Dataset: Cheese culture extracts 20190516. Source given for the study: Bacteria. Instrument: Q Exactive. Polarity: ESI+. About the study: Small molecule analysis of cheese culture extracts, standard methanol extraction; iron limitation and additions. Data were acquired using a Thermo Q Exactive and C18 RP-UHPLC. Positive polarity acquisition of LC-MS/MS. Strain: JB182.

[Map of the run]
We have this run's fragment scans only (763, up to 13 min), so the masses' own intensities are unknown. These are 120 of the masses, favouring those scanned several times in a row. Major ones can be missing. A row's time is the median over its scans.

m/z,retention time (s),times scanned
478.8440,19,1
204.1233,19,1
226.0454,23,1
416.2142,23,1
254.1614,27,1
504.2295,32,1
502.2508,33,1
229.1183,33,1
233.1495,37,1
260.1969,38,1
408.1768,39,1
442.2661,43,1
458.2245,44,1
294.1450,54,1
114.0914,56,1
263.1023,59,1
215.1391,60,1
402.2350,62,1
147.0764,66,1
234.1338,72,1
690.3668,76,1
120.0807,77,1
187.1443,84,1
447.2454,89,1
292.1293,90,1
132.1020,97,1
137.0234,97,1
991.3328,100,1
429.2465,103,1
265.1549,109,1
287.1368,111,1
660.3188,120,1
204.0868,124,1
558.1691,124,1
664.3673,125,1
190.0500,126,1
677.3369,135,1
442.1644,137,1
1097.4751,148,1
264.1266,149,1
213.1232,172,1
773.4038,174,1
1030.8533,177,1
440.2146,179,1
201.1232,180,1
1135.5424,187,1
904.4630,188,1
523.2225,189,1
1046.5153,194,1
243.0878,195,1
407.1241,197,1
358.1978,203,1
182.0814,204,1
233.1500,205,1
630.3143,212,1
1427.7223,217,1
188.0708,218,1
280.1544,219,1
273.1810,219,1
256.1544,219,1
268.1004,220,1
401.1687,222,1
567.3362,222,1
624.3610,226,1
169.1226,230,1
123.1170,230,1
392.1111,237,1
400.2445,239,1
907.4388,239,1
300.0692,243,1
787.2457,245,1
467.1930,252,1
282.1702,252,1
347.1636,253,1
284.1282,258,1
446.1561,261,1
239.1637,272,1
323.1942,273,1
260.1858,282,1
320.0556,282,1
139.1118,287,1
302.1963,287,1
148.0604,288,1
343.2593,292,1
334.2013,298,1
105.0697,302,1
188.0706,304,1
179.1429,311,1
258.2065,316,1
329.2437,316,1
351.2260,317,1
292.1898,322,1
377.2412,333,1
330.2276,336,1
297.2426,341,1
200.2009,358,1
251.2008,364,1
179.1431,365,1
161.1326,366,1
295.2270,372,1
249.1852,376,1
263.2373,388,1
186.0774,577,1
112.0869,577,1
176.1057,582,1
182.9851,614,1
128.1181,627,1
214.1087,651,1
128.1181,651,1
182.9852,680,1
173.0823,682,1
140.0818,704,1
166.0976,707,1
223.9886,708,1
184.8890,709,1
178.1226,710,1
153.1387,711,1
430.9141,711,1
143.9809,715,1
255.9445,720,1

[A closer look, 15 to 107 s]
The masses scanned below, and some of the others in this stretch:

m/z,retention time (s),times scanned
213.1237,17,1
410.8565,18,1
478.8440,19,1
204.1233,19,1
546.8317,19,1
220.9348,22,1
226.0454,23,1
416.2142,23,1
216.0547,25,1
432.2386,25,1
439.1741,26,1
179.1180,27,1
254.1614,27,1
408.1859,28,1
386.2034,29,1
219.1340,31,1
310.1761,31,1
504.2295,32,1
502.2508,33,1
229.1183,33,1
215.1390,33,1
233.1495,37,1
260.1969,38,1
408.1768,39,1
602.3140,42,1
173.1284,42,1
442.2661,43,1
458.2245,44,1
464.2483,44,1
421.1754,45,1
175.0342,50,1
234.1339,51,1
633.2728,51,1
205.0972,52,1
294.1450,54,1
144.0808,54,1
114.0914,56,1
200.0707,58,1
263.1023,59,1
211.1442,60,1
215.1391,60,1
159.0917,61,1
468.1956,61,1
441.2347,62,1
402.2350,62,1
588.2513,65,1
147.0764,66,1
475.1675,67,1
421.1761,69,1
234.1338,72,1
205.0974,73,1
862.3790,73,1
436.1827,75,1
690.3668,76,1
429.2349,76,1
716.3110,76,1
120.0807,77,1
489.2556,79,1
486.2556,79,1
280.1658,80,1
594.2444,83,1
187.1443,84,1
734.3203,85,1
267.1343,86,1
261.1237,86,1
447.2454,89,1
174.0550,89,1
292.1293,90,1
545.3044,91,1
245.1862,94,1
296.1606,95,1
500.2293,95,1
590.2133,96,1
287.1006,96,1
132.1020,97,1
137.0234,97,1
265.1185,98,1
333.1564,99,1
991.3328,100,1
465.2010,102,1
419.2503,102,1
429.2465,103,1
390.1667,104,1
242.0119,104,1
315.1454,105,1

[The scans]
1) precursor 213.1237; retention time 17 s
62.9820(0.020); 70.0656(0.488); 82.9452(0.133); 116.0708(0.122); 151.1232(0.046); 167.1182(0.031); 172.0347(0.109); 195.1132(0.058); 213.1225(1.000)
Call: Likely formula C10H16N2O3 ([M+H]+, ion C10H17N2O3+).
Possible structures for C10H16N2O3 [M+H]+ (probability):
  Pro-Pro, O=C(O)C1CCCN1C(=O)C1CCCN1 13%
  something else 87%
Peak formulas, by exact mass:
  70.0656 C4H8N+
  116.0708 C5H10NO2+ loss of C5H7NO
  151.1232 C9H15N2+ loss of CH2O3
  167.1182 C9H15N2O+ loss of CH2O2
  195.1132 C10H15N2O2+ loss of H2O

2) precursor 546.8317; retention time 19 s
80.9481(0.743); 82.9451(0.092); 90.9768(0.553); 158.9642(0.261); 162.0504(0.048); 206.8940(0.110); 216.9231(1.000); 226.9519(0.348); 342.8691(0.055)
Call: Reads as inorganic or metal-containing ion.

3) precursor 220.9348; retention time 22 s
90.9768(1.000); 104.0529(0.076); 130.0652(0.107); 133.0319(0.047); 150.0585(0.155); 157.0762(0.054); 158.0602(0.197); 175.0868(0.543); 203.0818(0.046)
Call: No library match. No confident formula.

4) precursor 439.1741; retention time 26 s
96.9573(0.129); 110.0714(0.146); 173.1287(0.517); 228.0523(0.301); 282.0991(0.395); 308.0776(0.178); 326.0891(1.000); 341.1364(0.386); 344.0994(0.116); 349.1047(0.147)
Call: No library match. No confident formula. By mass alone: 173.1287 C8H17N2O2+, 110.0714 C5H8N3+.

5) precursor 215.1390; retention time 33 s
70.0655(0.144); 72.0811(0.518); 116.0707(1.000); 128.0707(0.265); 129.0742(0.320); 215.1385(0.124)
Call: Likely Valylproline, CC(C)C(N)C(=O)N1CCCC1C(=O)O or a close isomer (C10H18N2O3, [M+H]+).
Peak formulas, by exact mass:
  70.0655 C4H8N+
  72.0811 C4H10N+
  116.0707 C5H10NO2+ loss of C5H9NO
  128.0707 C6H10NO2+ loss of C4H9NO
  215.1385 C10H19N2O3+ (precursor)

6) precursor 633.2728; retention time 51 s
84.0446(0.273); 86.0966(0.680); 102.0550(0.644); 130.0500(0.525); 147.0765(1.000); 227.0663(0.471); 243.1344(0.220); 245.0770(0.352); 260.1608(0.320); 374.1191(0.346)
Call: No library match. Ranked ion formulas (unconfirmed): C25H41N6O13+, score 0.11. By mass alone: 147.0765 C5H11N2O3+, 130.0500 C5H8NO3+, 102.0550 C4H8NO2+, 86.0966 C5H12N+, 84.0446 C4H6NO+. Often a marker: 86.0966 (leucine or isoleucine immonium), 84.0446 (glutamate or glutamine fragment); isomers are possible.

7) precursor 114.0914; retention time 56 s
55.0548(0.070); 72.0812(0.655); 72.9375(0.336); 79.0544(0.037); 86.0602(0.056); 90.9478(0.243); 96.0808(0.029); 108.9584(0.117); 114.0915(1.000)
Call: Likely formula C6H11NO ([M+H]+, ion C6H12NO+).
Possible structures for C6H11NO [M+H]+ (probability):
  Caprolactam, OC1=NCCCCC1 17%
  3-iminohexan-2-one, CCCC(=N)C(C)=O 6%
  something else 77%
Peak formulas, by exact mass:
  55.0548 C4H7+ loss of C2H5NO
  72.0812 C4H10N+ loss of C2H2O
  79.0544 C6H7+ loss of H2O + NH3
  86.0602 C4H8NO+ loss of C2H4
  96.0808 C6H10N+ loss of H2O
  114.0915 C6H12NO+ (precursor)

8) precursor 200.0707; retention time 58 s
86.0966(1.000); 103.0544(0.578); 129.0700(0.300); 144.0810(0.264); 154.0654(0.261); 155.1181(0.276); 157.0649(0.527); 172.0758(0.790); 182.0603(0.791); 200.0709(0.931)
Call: The ion is C12H10NO2+.
Possible structures (probability):
  1-(2-phenylethenyl)pyrrole-2,5-dione, O=C1C=CC(=O)N1C=Cc1ccccc1 as [M+H]+ 39%
  1-(2-hydroxy-2-phenylethyl)pyrrole-2,5-dione, O=C1C=CC(=O)N1CC(O)c1ccccc1 as [M+H-H2O]+ 14%
  1-(7-bicyclo[4.2.0]octa-1,3,5-trienyl)pyrrole-2,5-dione, O=C1C=CC(=O)N1C1Cc2ccccc21 as [M+H]+ 5%
  something else 42%
Peak formulas, by exact mass:
  103.0544 C8H7+ loss of C4H3NO2
  129.0700 C10H9+ loss of C2HNO2
  144.0810 C10H10N+ loss of C2O2
  154.0654 C11H8N+ loss of CH2O2
  157.0649 C11H9O+ loss of HNCO
  172.0758 C11H10NO+ loss of CO
  182.0603 C12H8NO+ loss of H2O
  200.0709 C12H10NO2+ (precursor)

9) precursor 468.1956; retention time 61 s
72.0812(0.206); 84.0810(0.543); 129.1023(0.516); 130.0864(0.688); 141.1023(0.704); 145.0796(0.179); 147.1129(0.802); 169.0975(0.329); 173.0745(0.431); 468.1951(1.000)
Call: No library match. Ranked ion formulas (unconfirmed): C25H30N3O4S+, score 0.79. The first would be C25H29N3O4S as [M+H]+. If C25H30N3O4S+: fragment formulas: 173.0745 C7H13N2OS+, 169.0975 C8H13N2O2+, 147.1129 C6H15N2O2+, 145.0796 C6H13N2S+, 141.1023 C7H13N2O+, 130.0864 C6H12NO2+, 129.1023 C6H13N2O+, 84.0810 C5H10N+, 72.0812 C4H10N+.

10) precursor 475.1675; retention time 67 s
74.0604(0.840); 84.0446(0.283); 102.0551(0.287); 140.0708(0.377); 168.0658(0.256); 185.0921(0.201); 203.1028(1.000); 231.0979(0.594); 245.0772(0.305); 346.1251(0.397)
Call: Best ion formula, uncertain: C18H27N4O11+.
Peak formulas, by exact mass:
  74.0604 C3H8NO+
  84.0446 C4H6NO+
  102.0551 C4H8NO2+
  140.0708 C7H10NO2+
  168.0658 C8H10NO3+
  185.0921 C8H13N2O3+
  203.1028 C8H15N2O4+
  231.0979 C9H15N2O5+
  245.0772 C9H13N2O6+
  346.1251 C13H20N3O8+

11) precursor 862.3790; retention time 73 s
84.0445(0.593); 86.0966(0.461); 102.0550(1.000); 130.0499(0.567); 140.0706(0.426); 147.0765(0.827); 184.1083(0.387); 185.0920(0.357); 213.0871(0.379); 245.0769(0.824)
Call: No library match. No confident formula. By mass alone: 147.0765 C5H11N2O3+, 140.0706 C7H10NO2+, 130.0499 C5H8NO3+, 102.0550 C4H8NO2+, 86.0966 C5H12N+, 84.0445 C4H6NO+. Often a marker: 86.0966 (leucine or isoleucine immonium), 84.0445 (glutamate or glutamine fragment); isomers are possible.

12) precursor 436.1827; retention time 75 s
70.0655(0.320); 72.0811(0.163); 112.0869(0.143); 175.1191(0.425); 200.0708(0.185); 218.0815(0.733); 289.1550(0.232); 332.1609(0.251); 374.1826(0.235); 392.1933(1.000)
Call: Best ion formula, uncertain: C19H26N5O7+.
Peak formulas, by exact mass:
  70.0655 C4H8N+
  72.0811 C4H10N+
  112.0869 C5H10N3+
  175.1191 C6H15N4O2+
  200.0708 C12H10NO2+
  218.0815 C12H12NO3+
  289.1550 C16H21N2O3+
  332.1609 C17H22N3O4+
  374.1826 C18H24N5O4+ loss of CH2O3
  392.1933 C18H26N5O5+ loss of CO2

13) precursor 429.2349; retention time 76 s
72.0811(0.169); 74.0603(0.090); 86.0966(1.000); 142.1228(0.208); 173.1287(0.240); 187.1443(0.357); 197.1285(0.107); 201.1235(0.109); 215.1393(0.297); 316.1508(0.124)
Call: Best ion formula, uncertain: C19H33N4O7+.
Peak formulas, by exact mass:
  72.0811 C4H10N+
  74.0603 C3H8NO+
  86.0966 C5H12N+
  142.1228 C8H16NO+
  173.1287 C8H17N2O2+
  187.1443 C9H19N2O2+
  197.1285 C10H17N2O2+
  201.1235 C9H17N2O3+
  215.1393 C10H19N2O3+
  316.1508 C13H22N3O6+

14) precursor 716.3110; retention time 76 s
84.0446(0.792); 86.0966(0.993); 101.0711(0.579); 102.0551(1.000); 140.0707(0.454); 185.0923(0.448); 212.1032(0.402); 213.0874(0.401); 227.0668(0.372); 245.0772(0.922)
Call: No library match. No confident formula. By mass alone: 140.0707 C7H10NO2+, 102.0551 C4H8NO2+, 101.0711 C4H9N2O+, 86.0966 C5H12N+, 84.0446 C4H6NO+. Often a marker: 86.0966 (leucine or isoleucine immonium), 84.0446 (glutamate or glutamine fragment); isomers are possible.

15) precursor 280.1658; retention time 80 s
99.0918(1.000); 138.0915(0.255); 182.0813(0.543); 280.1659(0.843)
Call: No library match. Ranked ion formulas (unconfirmed): C14H22N3O3+, score 0.75. The first would be C14H21N3O3 as [M+H]+. If C14H22N3O3+: fragment formulas: 182.0813 C9H12NO3+, 138.0915 C8H12NO+, 99.0918 C5H11N2+.

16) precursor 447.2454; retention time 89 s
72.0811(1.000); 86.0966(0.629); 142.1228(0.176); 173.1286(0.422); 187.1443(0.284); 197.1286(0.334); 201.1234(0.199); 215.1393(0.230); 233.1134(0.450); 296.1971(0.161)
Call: Likely formula C19H34N4O8 ([M+H]+, ion C19H35N4O8+).
Possible structures for C19H34N4O8 [M+H]+ (probability):
  CCC(C)C(N)C(=O)NC(C(=O)NC(C(=O)NC(CC(=O)O)C(=O)O)C(C)C)C(C)O (in silico) 14%
  something else 86%
Peak formulas, by exact mass:
  72.0811 C4H10N+
  86.0966 C5H12N+
  142.1228 C8H16NO+
  173.1286 C8H17N2O2+
  187.1443 C9H19N2O2+
  197.1286 C10H17N2O2+
  201.1234 C9H17N2O3+
  215.1393 C10H19N2O3+
  233.1134 C9H17N2O5+
  296.1971 C15H26N3O3+

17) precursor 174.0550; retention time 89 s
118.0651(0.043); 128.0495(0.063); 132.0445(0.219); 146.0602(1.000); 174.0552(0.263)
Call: The ion is C10H8NO2+.
Peak formulas, by exact mass:
  118.0651 C8H8N+ loss of C2O2
  128.0495 C9H6N+ loss of CH2O2
  132.0445 C8H6NO+ loss of C2H2O
  146.0602 C9H8NO+ loss of CO
  174.0552 C10H8NO2+ (precursor)

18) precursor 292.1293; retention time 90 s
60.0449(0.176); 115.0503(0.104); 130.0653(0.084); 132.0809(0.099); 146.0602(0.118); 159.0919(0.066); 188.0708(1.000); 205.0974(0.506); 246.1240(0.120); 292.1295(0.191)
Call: Likely NC(CO)C(=O)NC(Cc1c[nH]c2ccccc12)C(=O)O or a close isomer (C14H17N3O4, [M+H]+).
Peak formulas, by exact mass:
  60.0449 C2H6NO+
  115.0503 C4H7N2O2+
  130.0653 C9H8N+
  132.0809 C9H10N+
  146.0602 C9H8NO+
  159.0919 C10H11N2+
  188.0708 C11H10NO2+
  205.0974 C11H13N2O2+ loss of C3H5NO2
  246.1240 C13H16N3O2+ loss of CH2O2
  292.1295 C14H18N3O4+ (precursor)

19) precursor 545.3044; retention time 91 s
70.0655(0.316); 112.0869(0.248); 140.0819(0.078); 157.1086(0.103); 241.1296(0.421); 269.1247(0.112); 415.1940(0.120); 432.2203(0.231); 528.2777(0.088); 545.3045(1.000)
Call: Likely formula C22H40N8O8 ([M+H]+, ion C22H41N8O8+).
Peak formulas, by exact mass:
  70.0655 C4H8N+
  112.0869 C5H10N3+
  140.0819 C6H10N3O+
  157.1086 C6H13N4O+
  241.1296 C10H17N4O3+
  269.1247 C11H17N4O4+
  415.1940 C16H27N6O7+
  432.2203 C16H30N7O7+
  528.2777 C22H38N7O8+ loss of NH3
  545.3045 C22H41N8O8+ (precursor)

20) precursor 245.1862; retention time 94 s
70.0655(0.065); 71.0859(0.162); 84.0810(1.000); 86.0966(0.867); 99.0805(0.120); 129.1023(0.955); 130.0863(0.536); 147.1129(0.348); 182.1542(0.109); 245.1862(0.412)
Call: Level 3: C12H24N2O3 | [M+H]+ | OC(=O)C(CCCCN)NC(=O)CCCCC or isomer.
Peak formulas, by exact mass:
  71.0859 C5H11+
  84.0810 C5H10N+
  99.0805 C6H11O+
  129.1023 C6H13N2O+
  130.0863 C6H12NO2+
  147.1129 C6H15N2O2+ loss of C6H10O
  182.1542 C11H20NO+ loss of CH5NO2
  245.1862 C12H25N2O3+ (precursor)

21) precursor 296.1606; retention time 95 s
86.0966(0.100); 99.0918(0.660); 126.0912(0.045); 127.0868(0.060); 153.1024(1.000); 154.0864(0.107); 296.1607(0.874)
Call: Best ion formula, uncertain: C14H22N3O4+.
Peak formulas, by exact mass:
  86.0966 C5H12N+
  99.0918 C5H11N2+
  126.0912 C7H12NO+
  127.0868 C6H11N2O+
  153.1024 C8H13N2O+
  154.0864 C8H12NO2+
  296.1607 C14H22N3O4+ (precursor)

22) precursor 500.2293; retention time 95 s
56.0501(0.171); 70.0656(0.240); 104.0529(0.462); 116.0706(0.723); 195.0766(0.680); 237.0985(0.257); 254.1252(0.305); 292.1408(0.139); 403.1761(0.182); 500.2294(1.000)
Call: Likely formula C20H33N7O6S ([M+H]+, ion C20H34N7O6S+).
Peak formulas, by exact mass:
  56.0501 C3H6N+
  70.0656 C4H8N+
  104.0529 C4H10NS+
  116.0706 C5H10NO2+
  195.0766 C9H11N2O3+
  237.0985 C10H13N4O3+
  254.1252 C10H16N5O3+
  292.1408 C13H18N5O3+
  403.1761 C15H27N6O5S+ loss of C5H7NO
  500.2294 C20H34N7O6S+ (precursor)

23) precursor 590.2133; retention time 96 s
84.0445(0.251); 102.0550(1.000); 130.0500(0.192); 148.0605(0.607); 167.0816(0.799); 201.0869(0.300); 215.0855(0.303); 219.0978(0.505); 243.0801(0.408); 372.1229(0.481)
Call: Likely formula C23H35N5O11S ([M+H]+, ion C23H36N5O11S+).
Possible structures for C23H35N5O11S [M+H]+ (probability):
  CSCCC(NC(=O)C1CCC(=O)N1)C(=O)NC(CCC(=O)O)C(=O)NC(C)C(=O)NC(CCC(=O)O)C(=O)O (in silico) 23%
  something else 77%
Peak formulas, by exact mass:
  84.0445 C4H6NO+
  102.0550 C4H8NO2+
  130.0500 C5H8NO3+
  148.0605 C5H10NO4+
  167.0816 C8H11N2O2+
  201.0869 C8H13N2O4+
  219.0978 C8H15N2O5+
  372.1229 C15H22N3O6S+

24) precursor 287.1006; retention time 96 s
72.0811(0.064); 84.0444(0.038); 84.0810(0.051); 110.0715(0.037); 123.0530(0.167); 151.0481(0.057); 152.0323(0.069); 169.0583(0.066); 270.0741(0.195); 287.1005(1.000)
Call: Likely Phenylacetylglutamine, NC(=O)CCC(NC(=O)Cc1ccccc1)C(=O)O (C13H16N2O4, [M+Na]+).
Possible structures for C13H16N2O4 [M+Na]+ (probability):
  Phenylacetylglutamine, NC(=O)CCC(NC(=O)Cc1ccccc1)C(=O)O 89%
  something else 11%
Peak formulas, by exact mass:
  72.0811 C4H10N+
  84.0444 C4H6NO+
  84.0810 C5H10N+
  123.0530 C4H8N2NaO+
  151.0481 C5H8N2NaO2+
  152.0323 C5H7NNaO3+
  169.0583 C5H10N2NaO3+
  270.0741 C13H13NNaO4+ loss of NH3
  287.1005 C13H16N2NaO4+ (precursor)

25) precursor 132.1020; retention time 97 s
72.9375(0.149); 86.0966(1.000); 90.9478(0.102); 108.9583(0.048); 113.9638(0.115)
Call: Tentatively Isoleucine, CCC(C)C(N)C(=O)O or a related isomer (C6H13NO2, [M+H]+).
Peak formulas, by exact mass:
  86.0966 C5H12N+ loss of CH2O2

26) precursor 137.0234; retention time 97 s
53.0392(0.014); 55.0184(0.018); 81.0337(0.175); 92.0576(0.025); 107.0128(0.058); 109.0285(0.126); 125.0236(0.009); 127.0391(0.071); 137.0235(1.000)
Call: The ion is C7H5O3+.
Peak formulas, by exact mass:
  53.0392 C4H5+ loss of C3O3
  55.0184 C3H3O+ loss of C4H2O2
  81.0337 C5H5O+ loss of C2O2
  109.0285 C6H5O2+ loss of CO
  137.0235 C7H5O3+ (precursor)

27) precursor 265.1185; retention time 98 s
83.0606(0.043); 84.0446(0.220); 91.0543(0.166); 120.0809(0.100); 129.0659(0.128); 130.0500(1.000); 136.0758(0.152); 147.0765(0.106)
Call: Appears at about the same time as scan 24, and together they fit one molecule, C13H16N2O4, as [M+Na]+ there and [M+H]+ here. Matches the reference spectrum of Phenylacetylglutamine. Formula C13H16N2O4, ion [M+H]+, structure OC(=N)CCC(N=C(O)Cc1ccccc1)C(=O)O.
Peak formulas, by exact mass:
  83.0606 C4H7N2+
  84.0446 C4H6NO+
  91.0543 C7H7+ benzyl/tropylium
  129.0659 C5H9N2O2+
  130.0500 C5H8NO3+ from *C(CCC(=N)O)C(=O)O
  136.0758 C8H10NO+ from *N=C(O)Cc1ccccc1
  147.0765 C5H11N2O3+

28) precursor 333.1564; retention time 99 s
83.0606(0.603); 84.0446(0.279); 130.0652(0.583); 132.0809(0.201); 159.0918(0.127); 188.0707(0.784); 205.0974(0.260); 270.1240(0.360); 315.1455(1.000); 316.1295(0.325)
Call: Tentatively Glutaminyl-tryptophan, NC(=O)CCC(N)C(=O)NC(Cc1c[nH]c2ccccc12)C(=O)O or a related isomer (C16H20N4O4, [M+H]+).
Peak formulas, by exact mass:
  83.0606 C4H7N2+
  84.0446 C4H6NO+
  130.0652 C9H8N+
  132.0809 C9H10N+
  159.0918 C10H11N2+
  188.0707 C11H10NO2+
  205.0974 C11H13N2O2+
  270.1240 C15H16N3O2+ loss of CH5NO2
  315.1455 C16H19N4O3+ loss of H2O
  316.1295 C16H18N3O4+ loss of NH3

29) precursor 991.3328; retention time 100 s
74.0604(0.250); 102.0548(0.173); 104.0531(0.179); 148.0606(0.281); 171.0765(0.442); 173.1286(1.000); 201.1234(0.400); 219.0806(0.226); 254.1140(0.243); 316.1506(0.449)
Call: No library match. No confident formula. By mass alone: 173.1286 C8H17N2O2+, 171.0765 C7H11N2O3+, 148.0606 C5H10NO4+, 102.0548 C4H8NO2+, 74.0604 C3H8NO+.

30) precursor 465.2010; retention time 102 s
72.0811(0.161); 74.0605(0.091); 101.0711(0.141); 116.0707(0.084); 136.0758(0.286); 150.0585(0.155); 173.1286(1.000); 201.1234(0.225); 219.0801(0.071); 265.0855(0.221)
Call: Likely formula C18H32N4O8S ([M+H]+, ion C18H33N4O8S+).
Possible structures for C18H32N4O8S [M+H]+ (probability):
  CSCCC(NC(=O)C(CC(=O)O)NC(=O)C(NC(=O)C(N)C(C)O)C(C)C)C(=O)O (in silico) 21%
  something else 79%
Peak formulas, by exact mass:
  72.0811 C4H10N+
  74.0605 C3H8NO+
  101.0711 C4H9N2O+
  116.0707 C5H10NO2+
  136.0758 C8H10NO+
  150.0585 C5H12NO2S+
  173.1286 C8H17N2O2+
  201.1234 C9H17N2O3+
  265.0855 C9H17N2O5S+

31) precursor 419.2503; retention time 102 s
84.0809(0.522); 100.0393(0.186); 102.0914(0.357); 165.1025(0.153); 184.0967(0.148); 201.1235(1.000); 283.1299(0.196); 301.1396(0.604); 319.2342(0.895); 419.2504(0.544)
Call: [M+H]+ of C18H34N4O7; best candidate, uncertain: bisucaberin B, NCCCCCN(O)C(=O)CCC(=O)NCCCCCN(O)C(=O)CCC(=O)O.
Possible structures for C18H34N4O7 [M+H]+ (probability):
  bisucaberin B, NCCCCCN(O)C(=O)CCC(=O)NCCCCCN(O)C(=O)CCC(=O)O 57%
  something else 43%
Peak formulas, by exact mass:
  84.0809 C5H10N+
  100.0393 C4H6NO2+
  102.0914 C5H12NO+
  165.1025 C9H13N2O+
  184.0967 C9H14NO3+
  201.1235 C9H17N2O3+
  301.1396 C13H21N2O6+
  319.2342 C14H31N4O4+
  419.2504 C18H35N4O7+ (precursor)

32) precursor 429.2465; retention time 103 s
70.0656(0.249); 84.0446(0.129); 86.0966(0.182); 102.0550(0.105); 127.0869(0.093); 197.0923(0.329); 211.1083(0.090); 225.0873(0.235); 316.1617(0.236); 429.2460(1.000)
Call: Best ion formula, uncertain: C18H33N6O6+.
Peak formulas, by exact mass:
  70.0656 C4H8N+
  84.0446 C4H6NO+
  86.0966 C5H12N+
  102.0550 C4H8NO2+
  127.0869 C6H11N2O+
  197.0923 C9H13N2O3+
  211.1083 C10H15N2O3+
  225.0873 C10H13N2O4+
  316.1617 C12H22N5O5+
  429.2460 C18H33N6O6+ (precursor)

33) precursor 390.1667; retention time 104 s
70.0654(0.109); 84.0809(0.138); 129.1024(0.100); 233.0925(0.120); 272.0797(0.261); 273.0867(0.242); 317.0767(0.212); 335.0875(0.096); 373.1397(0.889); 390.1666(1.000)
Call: The ion is C19H24N3O6+.
Peak formulas, by exact mass:
  70.0654 C4H8N+
  84.0809 C5H10N+
  129.1024 C6H13N2O+
  233.0925 C12H13N2O3+
  272.0797 C14H12N2O4+•
  273.0867 C14H13N2O4+
  317.0767 C15H13N2O6+ loss of C4H11N
  373.1397 C19H21N2O6+ loss of NH3
  390.1666 C19H24N3O6+ (precursor)

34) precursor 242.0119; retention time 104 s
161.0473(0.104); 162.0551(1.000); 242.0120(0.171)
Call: Likely formula C9H7NO5S ([M+H]+, ion C9H8NO5S+).
Possible structures for C9H7NO5S [M+H]+ (probability):
  (8-hydroxyquinolin-5-yl) hydrogen sulfate, O=S(=O)(O)Oc1ccc(O)c2ncccc12 18%
  something else 82%
Peak formulas, by exact mass:
  161.0473 C9H7NO2+•
  162.0551 C9H8NO2+ loss of SO3
  242.0120 C9H8NO5S+ (precursor)

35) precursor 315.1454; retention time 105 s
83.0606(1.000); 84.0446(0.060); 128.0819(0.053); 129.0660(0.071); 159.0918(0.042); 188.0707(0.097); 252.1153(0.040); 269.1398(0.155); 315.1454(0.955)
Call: Likely formula C16H18N4O3 ([M+H]+, ion C16H19N4O3+). Class: Carboxylic acids and derivatives.
Possible structures (probability):
  NC1=NC(C(=O)NC(Cc2c[nH]c3ccccc23)C(=O)O)CC1 as [M+H]+ (in silico) 7%
  Glutaminyl-tryptophan, NC(=O)CCC(N)C(=O)NC(Cc1c[nH]c2ccccc12)C(=O)O as [M+H-H2O]+ 4%
  something else 89%
Peak formulas, by exact mass:
  83.0606 C4H7N2+
  84.0446 C4H6NO+
  128.0819 C5H10N3O+
  129.0660 C5H9N2O2+
  159.0918 C10H11N2+
  188.0707 C11H10NO2+
  269.1398 C15H17N4O+ loss of CH2O2
  315.1454 C16H19N4O3+ (precursor)

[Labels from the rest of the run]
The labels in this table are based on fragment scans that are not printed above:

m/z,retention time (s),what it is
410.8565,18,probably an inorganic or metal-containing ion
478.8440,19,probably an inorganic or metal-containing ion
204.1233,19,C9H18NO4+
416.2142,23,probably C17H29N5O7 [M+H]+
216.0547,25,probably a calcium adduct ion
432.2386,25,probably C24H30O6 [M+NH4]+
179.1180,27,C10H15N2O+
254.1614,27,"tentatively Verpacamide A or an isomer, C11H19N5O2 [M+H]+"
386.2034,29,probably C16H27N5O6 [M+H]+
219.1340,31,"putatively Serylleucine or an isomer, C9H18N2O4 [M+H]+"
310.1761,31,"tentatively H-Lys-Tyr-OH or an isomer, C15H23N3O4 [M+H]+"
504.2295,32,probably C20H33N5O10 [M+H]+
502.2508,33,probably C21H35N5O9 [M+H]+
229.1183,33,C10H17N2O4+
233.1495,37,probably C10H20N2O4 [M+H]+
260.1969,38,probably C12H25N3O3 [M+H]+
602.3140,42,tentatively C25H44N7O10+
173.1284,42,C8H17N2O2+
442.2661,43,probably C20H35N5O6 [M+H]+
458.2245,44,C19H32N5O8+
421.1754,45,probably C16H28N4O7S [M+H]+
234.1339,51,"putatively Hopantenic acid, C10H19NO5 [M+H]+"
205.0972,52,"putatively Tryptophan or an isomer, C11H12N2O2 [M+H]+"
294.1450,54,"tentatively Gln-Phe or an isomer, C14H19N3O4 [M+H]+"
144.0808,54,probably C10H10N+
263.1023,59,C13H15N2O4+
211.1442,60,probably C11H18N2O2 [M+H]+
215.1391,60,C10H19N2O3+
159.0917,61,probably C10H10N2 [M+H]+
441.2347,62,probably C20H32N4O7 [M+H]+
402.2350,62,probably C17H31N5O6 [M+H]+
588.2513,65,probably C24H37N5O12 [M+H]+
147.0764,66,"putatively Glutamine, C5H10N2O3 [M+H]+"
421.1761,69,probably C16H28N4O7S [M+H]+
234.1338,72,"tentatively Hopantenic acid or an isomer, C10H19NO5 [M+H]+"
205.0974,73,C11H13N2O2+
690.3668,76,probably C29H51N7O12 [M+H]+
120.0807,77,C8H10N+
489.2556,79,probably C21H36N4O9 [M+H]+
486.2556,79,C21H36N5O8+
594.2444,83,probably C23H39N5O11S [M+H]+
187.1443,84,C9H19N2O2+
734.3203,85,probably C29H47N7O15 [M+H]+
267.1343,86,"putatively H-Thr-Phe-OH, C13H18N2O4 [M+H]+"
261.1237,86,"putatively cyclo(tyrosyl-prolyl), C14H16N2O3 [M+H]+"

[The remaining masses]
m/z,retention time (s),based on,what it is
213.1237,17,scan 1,probably C10H16N2O3 [M+H]+
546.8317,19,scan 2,probably an inorganic or metal-containing ion
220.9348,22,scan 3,unassigned
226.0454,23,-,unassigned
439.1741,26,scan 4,unassigned
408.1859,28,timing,probably [M+Na]+ of the molecule that gives 386.2034 (C16H27N5O6)
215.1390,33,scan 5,"likely Valylproline or an isomer, C10H18N2O3 [M+H]+"
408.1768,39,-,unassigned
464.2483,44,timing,probably [M+Na]+ of the molecule that gives 442.2661 (C20H35N5O6)
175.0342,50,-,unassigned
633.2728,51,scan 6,unassigned
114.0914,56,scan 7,probably C6H11NO [M+H]+
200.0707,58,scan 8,C12H10NO2+
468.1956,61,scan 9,unassigned
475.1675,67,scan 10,tentatively C18H27N4O11+
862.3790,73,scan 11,unassigned
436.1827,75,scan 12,tentatively C19H26N5O7+
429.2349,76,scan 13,tentatively C19H33N4O7+
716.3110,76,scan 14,unassigned
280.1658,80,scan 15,unassigned
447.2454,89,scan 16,probably C19H34N4O8 [M+H]+
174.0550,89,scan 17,C10H8NO2+
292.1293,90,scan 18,"likely NC(CO)C(=O)NC(Cc1c[nH]c2ccccc12)C(=O)O or an isomer, C14H17N3O4 [M+H]+"
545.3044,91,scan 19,probably C22H40N8O8 [M+H]+
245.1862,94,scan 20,"tentatively CCCCCC(=O)NC(CCCCN)C(=O)O or an isomer, C12H24N2O3 [M+H]+"
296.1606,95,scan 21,tentatively C14H22N3O4+
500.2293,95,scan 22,probably C20H33N7O6S [M+H]+
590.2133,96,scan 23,probably C23H35N5O11S [M+H]+
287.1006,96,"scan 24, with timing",probably [M+Na]+ of the molecule that gives 265.1185 (putatively Phenylacetylglutamine)
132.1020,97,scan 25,"tentatively Isoleucine or an isomer, C6H13NO2 [M+H]+"
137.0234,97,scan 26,C7H5O3+
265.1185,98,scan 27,"putatively Phenylacetylglutamine, C13H16N2O4 [M+H]+"
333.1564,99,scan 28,"tentatively Glutaminyl-tryptophan or an isomer, C16H20N4O4 [M+H]+"
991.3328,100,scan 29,unassigned
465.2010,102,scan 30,probably C18H32N4O8S [M+H]+
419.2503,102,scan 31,"tentatively bisucaberin B, C18H34N4O7 [M+H]+"
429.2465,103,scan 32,tentatively C18H33N6O6+
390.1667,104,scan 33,C19H24N3O6+
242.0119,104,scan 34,probably C9H7NO5S [M+H]+
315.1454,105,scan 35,probably C16H18N4O3 [M+H]+

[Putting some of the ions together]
- At 29 s, 2 masses probably come from one molecule, C16H27N5O6: 386.2034 [M+H]+ and 408.1859 [M+Na]+.
- At 43 s, 2 masses probably come from one molecule, C20H35N5O6: 442.2661 [M+H]+ and 464.2483 [M+Na]+.
- At 98 s, 2 masses probably come from one molecule, putatively Phenylacetylglutamine (C13H16N2O4): 265.1185 [M+H]+ and 287.1006 [M+Na]+.